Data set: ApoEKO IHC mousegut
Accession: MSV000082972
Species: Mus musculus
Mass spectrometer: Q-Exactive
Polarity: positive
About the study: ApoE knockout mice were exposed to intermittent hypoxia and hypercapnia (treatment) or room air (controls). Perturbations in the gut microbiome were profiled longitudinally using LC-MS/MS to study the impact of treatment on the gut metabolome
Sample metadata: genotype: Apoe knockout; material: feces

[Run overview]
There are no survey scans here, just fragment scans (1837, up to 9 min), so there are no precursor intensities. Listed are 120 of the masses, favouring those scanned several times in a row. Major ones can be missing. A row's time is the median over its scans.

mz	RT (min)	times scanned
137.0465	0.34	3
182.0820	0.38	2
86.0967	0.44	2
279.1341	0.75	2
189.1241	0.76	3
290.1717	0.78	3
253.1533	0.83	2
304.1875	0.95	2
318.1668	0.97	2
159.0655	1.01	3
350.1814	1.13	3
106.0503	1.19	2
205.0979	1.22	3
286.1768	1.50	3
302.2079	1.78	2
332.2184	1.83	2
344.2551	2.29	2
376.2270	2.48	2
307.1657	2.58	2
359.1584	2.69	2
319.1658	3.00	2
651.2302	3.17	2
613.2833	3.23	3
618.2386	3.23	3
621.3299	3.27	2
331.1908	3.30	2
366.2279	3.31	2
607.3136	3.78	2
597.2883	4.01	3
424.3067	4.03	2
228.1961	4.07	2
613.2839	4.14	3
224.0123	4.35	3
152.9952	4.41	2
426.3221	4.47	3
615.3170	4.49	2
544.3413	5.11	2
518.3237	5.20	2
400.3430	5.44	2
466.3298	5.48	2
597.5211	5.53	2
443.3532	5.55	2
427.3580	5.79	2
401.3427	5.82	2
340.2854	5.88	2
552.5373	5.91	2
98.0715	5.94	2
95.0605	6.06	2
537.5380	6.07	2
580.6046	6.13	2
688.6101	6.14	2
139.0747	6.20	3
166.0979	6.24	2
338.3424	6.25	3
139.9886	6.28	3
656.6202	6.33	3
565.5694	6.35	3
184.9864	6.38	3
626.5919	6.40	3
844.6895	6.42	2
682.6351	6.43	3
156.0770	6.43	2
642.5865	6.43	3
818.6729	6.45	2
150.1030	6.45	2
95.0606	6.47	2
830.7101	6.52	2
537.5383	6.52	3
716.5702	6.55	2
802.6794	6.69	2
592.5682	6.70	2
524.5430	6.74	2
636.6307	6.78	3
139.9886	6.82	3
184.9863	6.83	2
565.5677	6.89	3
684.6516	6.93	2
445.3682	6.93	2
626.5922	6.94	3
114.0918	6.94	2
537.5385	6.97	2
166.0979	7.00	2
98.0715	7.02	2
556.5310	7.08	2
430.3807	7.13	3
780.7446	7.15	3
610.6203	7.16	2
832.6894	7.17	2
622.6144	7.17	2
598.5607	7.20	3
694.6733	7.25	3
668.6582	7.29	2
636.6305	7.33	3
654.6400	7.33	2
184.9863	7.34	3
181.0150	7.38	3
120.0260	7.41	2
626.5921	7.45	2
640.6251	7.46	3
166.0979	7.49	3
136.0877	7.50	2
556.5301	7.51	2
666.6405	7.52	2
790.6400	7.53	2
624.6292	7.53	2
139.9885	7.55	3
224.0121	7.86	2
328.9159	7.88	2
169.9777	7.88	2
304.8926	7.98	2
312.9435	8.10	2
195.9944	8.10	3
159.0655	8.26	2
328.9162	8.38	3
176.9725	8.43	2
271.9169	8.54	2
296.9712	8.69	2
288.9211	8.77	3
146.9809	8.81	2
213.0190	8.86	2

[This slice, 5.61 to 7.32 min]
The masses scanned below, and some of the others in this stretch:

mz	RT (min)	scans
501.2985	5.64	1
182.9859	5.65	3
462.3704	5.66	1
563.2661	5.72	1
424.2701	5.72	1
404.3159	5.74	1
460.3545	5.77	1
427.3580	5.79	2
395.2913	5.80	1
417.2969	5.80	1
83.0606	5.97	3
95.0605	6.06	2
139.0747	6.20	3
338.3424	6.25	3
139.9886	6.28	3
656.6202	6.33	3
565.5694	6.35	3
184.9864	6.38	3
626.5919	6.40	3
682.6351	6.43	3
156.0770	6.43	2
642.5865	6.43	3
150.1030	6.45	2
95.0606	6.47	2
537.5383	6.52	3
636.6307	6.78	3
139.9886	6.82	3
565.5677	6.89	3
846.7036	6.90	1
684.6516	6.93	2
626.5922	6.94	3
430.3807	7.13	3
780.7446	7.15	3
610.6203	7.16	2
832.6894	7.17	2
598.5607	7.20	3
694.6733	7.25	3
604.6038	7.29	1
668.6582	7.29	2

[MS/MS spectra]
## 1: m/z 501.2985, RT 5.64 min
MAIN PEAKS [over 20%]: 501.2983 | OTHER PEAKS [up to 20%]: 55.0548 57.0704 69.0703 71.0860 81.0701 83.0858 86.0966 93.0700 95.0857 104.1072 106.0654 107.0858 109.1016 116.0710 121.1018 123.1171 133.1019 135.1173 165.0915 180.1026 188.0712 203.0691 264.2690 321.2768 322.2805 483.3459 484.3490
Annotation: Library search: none. No confident formula. Fragments with one fitting formula: 135.1173 C10H15+, 133.1019 C10H13+, 123.1171 C9H15+, 121.1018 C9H13+, 116.0710 C5H10NO2+, 109.1016 C8H13+, 107.0858 C8H11+, 106.0654 C7H8N+, 104.1072 C5H14NO+, 95.0857 C7H11+, 93.0700 C7H9+, 86.0966 C5H12N+, 83.0858 C6H11+, 81.0701 C6H9+, 71.0860 C5H11+, 69.0703 C5H9+, 57.0704 C4H9+, 55.0548 C4H7+. Commonly read as 104.1072 (choline), 86.0966 (leucine or isoleucine immonium), though other structures fit.

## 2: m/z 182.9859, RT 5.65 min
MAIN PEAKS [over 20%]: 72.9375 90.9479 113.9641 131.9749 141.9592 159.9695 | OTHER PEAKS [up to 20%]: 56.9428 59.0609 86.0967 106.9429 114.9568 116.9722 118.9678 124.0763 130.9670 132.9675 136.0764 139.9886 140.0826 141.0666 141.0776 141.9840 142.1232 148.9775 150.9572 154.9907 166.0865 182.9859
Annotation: Reads as inorganic or metal-containing ion.

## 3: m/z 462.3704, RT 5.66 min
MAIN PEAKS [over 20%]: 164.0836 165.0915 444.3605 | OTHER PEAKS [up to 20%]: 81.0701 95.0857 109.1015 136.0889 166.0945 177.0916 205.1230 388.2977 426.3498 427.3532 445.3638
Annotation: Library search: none. Formula candidates: C27H48N3O3+, score 0.83; C25H53NO4P+, score 0.16. The first would be C27H47N3O3 as [M+H]+. Assuming C27H48N3O3+: assigned ions: 444.3605 C27H46N3O2+, 426.3498 C27H44N3O+, 388.2977 C23H38N3O2+, 205.1230 C13H17O2+, 165.0915 C10H13O2+, 95.0857 C7H11+, 81.0701 C6H9+. Precursor loses H2O to 444.3605, 2 H2O to 426.3498.

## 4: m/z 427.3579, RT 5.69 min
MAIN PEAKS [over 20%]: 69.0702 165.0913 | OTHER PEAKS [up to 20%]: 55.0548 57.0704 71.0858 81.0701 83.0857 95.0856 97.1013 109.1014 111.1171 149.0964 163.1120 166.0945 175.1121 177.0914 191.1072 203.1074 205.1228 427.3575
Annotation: Ion C29H47O2+, likely [M+H]+ of C29H46O2; structure open. Class: Prenol lipids.
Possible structures for C29H46O2 [M+H]+ (probability): 0.49 CC(C)=CCCC(C)=CCCC(C)CCCC1(C)CCc2c(C)c(O)c(C)c(C)c2O1; 0.51 other
Peak formulas, by exact mass: 55.0548 C4H7+; 57.0704 C4H9+; 69.0702 C5H9+; 81.0701 C6H9+; 83.0857 C6H11+; 95.0856 C7H11+; 97.1013 C7H13+; 109.1014 C8H13+; 111.1171 C8H15+; 149.0964 C10H13O+; 163.1120 C11H15O+; 165.0913 C10H13O2+; 177.0914 C11H13O2+; 191.1072 C12H15O2+; 203.1074 C13H15O2+; 205.1228 C13H17O2+; 427.3575 C29H47O2+ precursor

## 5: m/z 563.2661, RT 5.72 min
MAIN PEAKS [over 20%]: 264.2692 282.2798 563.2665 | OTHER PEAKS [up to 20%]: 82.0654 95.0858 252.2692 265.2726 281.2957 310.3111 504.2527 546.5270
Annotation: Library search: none. Formula candidates: C21H43N2O15+, score 0.14.

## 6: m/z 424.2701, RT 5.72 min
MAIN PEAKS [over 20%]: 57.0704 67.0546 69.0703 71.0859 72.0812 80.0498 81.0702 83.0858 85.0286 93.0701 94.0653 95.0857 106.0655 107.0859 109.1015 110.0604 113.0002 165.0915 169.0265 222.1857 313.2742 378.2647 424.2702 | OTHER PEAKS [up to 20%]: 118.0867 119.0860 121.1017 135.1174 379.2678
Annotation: Tentative composition C23H38NO6+.
Peak formulas, by exact mass: 57.0704 C4H9+; 67.0546 C5H7+; 69.0703 C5H9+; 71.0859 C5H11+; 72.0812 C4H10N+; 80.0498 C5H6N+; 81.0702 C6H9+; 83.0858 C6H11+; 85.0286 C4H5O2+; 93.0701 C7H9+; 94.0653 C6H8N+; 95.0857 C7H11+; 106.0655 C7H8N+; 107.0859 C8H11+; 109.1015 C8H13+; 110.0604 C6H8NO+; 118.0867 C5H12NO2+; 119.0860 C9H11+; 121.1017 C9H13+; 135.1174 C10H15+; 165.0915 C10H13O2+; 222.1857 C14H24NO+; 378.2647 C22H36NO4+ loss of CH2O2; 424.2702 C23H38NO6+ precursor

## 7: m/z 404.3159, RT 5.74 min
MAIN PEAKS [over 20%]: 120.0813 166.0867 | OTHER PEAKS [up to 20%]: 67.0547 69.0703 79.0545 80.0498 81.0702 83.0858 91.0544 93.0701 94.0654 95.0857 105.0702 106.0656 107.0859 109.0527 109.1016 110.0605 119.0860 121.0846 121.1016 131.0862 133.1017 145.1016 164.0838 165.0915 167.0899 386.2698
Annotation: [M+H]+ of C25H41NO3; probably Phe-C16:0, CCCCCCCCCCCCCCCC(=O)NC(Cc1ccccc1)C(=O)O or a near isomer. Class: Carboxylic acids and derivatives.
Peak formulas, by exact mass: 67.0547 C5H7+; 69.0703 C5H9+; 79.0545 C6H7+; 80.0498 C5H6N+; 81.0702 C6H9+; 83.0858 C6H11+; 91.0544 C7H7+; 93.0701 C7H9+; 94.0654 C6H8N+; 95.0857 C7H11+; 105.0702 C8H9+; 106.0656 C7H8N+; 107.0859 C8H11+; 109.1016 C8H13+; 110.0605 C6H8NO+; 119.0860 C9H11+; 120.0813 C8H10N+; 121.1016 C9H13+; 131.0862 C10H11+; 133.1017 C10H13+; 145.1016 C11H13+; 165.0915 C10H13O2+; 166.0867 C9H12NO2+

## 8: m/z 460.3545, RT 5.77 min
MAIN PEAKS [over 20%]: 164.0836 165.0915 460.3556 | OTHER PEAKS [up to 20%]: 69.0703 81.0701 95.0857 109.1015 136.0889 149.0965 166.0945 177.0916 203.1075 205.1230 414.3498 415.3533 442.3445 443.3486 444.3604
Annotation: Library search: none. Formula candidates: C27H46N3O3+, score 0.90; C25H51NO4P+, score 0.10. The first would be C27H45N3O3 as [M+H]+. Assuming C27H46N3O3+: peaks explained: 442.3445 C27H44N3O2+, 414.3498 C26H44N3O+, 205.1230 C13H17O2+, 203.1075 C13H15O2+, 177.0916 C11H13O2+, 165.0915 C10H13O2+, 149.0965 C10H13O+, 95.0857 C7H11+, 81.0701 C6H9+, 69.0703 C5H9+. Precursor loses CH2O2 to 414.3498.

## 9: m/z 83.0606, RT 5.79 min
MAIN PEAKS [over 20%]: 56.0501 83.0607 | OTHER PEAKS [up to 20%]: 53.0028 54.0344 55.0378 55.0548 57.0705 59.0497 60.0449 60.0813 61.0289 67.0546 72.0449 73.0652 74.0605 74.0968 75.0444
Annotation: Ion C4H7N2+, likely [M+H]+ of C4H6N2; structure open.

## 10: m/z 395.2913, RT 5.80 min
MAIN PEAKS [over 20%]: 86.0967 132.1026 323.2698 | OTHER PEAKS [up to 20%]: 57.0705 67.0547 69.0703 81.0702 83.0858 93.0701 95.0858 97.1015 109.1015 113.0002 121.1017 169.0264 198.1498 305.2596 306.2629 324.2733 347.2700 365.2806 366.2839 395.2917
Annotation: Tentative composition C22H39N2O4+.
Peak formulas, by exact mass: 67.0547 C5H7+; 69.0703 C5H9+; 81.0702 C6H9+; 83.0858 C6H11+; 86.0967 C5H12N+; 95.0858 C7H11+; 109.1015 C8H13+; 132.1026 C6H14NO2+; 198.1498 C11H20NO2+; 305.2596 C19H33N2O+ loss of C3H6O3; 323.2698 C19H35N2O2+ loss of C3H4O2; 347.2700 C21H35N2O2+ loss of CH4O2; 365.2806 C21H37N2O3+ loss of CH2O; 395.2917 C22H39N2O4+ precursor

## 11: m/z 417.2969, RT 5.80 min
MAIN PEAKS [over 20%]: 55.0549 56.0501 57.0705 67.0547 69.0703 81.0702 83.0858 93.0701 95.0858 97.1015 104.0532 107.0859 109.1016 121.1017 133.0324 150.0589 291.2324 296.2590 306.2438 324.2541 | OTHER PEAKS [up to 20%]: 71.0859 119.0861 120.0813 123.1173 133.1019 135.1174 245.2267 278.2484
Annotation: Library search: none. No confident formula. Fragments with one fitting formula: 135.1174 C10H15+, 133.1019 C10H13+, 123.1173 C9H15+, 121.1017 C9H13+, 120.0813 C8H10N+, 119.0861 C9H11+, 109.1016 C8H13+, 107.0859 C8H11+, 97.1015 C7H13+, 95.0858 C7H11+, 93.0701 C7H9+, 83.0858 C6H11+, 81.0702 C6H9+, 71.0859 C5H11+, 69.0703 C5H9+, 67.0547 C5H7+, 57.0705 C4H9+, 56.0501 C3H6N+, 55.0549 C4H7+.

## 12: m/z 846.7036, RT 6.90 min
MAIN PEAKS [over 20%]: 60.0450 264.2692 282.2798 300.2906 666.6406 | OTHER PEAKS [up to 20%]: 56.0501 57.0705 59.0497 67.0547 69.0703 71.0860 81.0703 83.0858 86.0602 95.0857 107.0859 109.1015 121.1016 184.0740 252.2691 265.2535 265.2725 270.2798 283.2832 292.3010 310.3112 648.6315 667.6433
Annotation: Ion C48H96NO10+, likely [M+H]+ of C48H95NO10; structure open.
Peak formulas, by exact mass: 56.0501 C3H6N+; 57.0705 C4H9+; 59.0497 C3H7O+; 60.0450 C2H6NO+; 67.0547 C5H7+; 69.0703 C5H9+; 71.0860 C5H11+; 81.0703 C6H9+; 83.0858 C6H11+; 86.0602 C4H8NO+; 95.0857 C7H11+; 107.0859 C8H11+; 109.1015 C8H13+; 121.1016 C9H13+; 252.2691 C17H34N+; 264.2692 C18H34N+; 265.2535 C18H33O+; 270.2798 C17H36NO+; 282.2798 C18H36NO+; 292.3010 C20H38N+; 300.2906 C18H38NO2+; 310.3112 C20H40NO+; 648.6315 C42H82NO3+; 666.6406 C42H84NO4+

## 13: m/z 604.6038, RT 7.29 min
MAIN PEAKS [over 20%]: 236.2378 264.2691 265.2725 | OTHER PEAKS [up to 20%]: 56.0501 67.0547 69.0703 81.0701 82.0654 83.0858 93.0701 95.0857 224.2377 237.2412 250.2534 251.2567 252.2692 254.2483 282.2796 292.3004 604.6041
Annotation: ceramide; Cer 40:1;O2; C40H79NO3; [M+H-H2O]+. Only the total of carbons and double bonds is known.
Peak formulas, by exact mass: 56.0501 C3H6N+; 67.0547 C5H7+; 81.0701 C6H9+; 82.0654 C5H8N+; 95.0857 C7H11+; 224.2377 C15H30N+; 236.2378 C16H30N+; 250.2534 C17H32N+; 252.2692 C17H34N+; 254.2483 C16H32NO+; 264.2691 C18H34N+; 282.2796 C18H36NO+; 604.6041 C40H78NO2+ precursor

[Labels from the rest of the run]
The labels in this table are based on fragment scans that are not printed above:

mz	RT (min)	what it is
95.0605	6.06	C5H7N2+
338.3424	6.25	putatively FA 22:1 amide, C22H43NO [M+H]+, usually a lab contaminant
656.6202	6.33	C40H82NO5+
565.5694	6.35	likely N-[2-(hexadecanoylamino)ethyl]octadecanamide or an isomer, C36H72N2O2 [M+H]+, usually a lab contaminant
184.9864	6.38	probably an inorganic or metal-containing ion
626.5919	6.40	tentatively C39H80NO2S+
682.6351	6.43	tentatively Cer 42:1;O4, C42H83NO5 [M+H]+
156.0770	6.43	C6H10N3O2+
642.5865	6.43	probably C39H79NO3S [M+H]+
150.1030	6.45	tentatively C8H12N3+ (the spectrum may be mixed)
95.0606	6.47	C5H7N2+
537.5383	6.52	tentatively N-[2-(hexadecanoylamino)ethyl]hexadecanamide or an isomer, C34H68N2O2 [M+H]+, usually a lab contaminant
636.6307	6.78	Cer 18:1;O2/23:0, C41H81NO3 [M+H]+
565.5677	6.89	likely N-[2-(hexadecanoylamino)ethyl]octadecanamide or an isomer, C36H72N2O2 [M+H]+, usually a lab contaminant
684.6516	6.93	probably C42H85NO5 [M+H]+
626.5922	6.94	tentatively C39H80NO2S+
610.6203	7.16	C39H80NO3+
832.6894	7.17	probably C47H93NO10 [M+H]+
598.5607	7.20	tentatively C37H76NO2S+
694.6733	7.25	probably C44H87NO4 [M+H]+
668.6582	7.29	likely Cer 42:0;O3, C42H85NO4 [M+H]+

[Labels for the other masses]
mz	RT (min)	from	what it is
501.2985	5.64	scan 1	unlabelled
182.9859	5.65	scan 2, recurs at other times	probably an inorganic or metal-containing ion (perhaps background, or a peak's tail)
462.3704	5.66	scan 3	unlabelled
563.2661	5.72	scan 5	unlabelled
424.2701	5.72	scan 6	tentatively C23H38NO6+
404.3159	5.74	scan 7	likely Phe-C16:0 or an isomer, C25H41NO3 [M+H]+
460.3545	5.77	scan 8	unlabelled
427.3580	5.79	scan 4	probably C29H46O2 [M+H]+
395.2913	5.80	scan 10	tentatively C22H39N2O4+
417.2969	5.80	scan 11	unlabelled
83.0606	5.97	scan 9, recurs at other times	probably C4H6N2 [M+H]+ (perhaps background, or a peak's tail)
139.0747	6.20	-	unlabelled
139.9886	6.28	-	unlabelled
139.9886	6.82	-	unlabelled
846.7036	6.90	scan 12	probably C48H95NO10 [M+H]+
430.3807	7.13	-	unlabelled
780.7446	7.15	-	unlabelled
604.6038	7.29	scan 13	Cer 40:1;O2, C40H79NO3 [M+H-H2O]+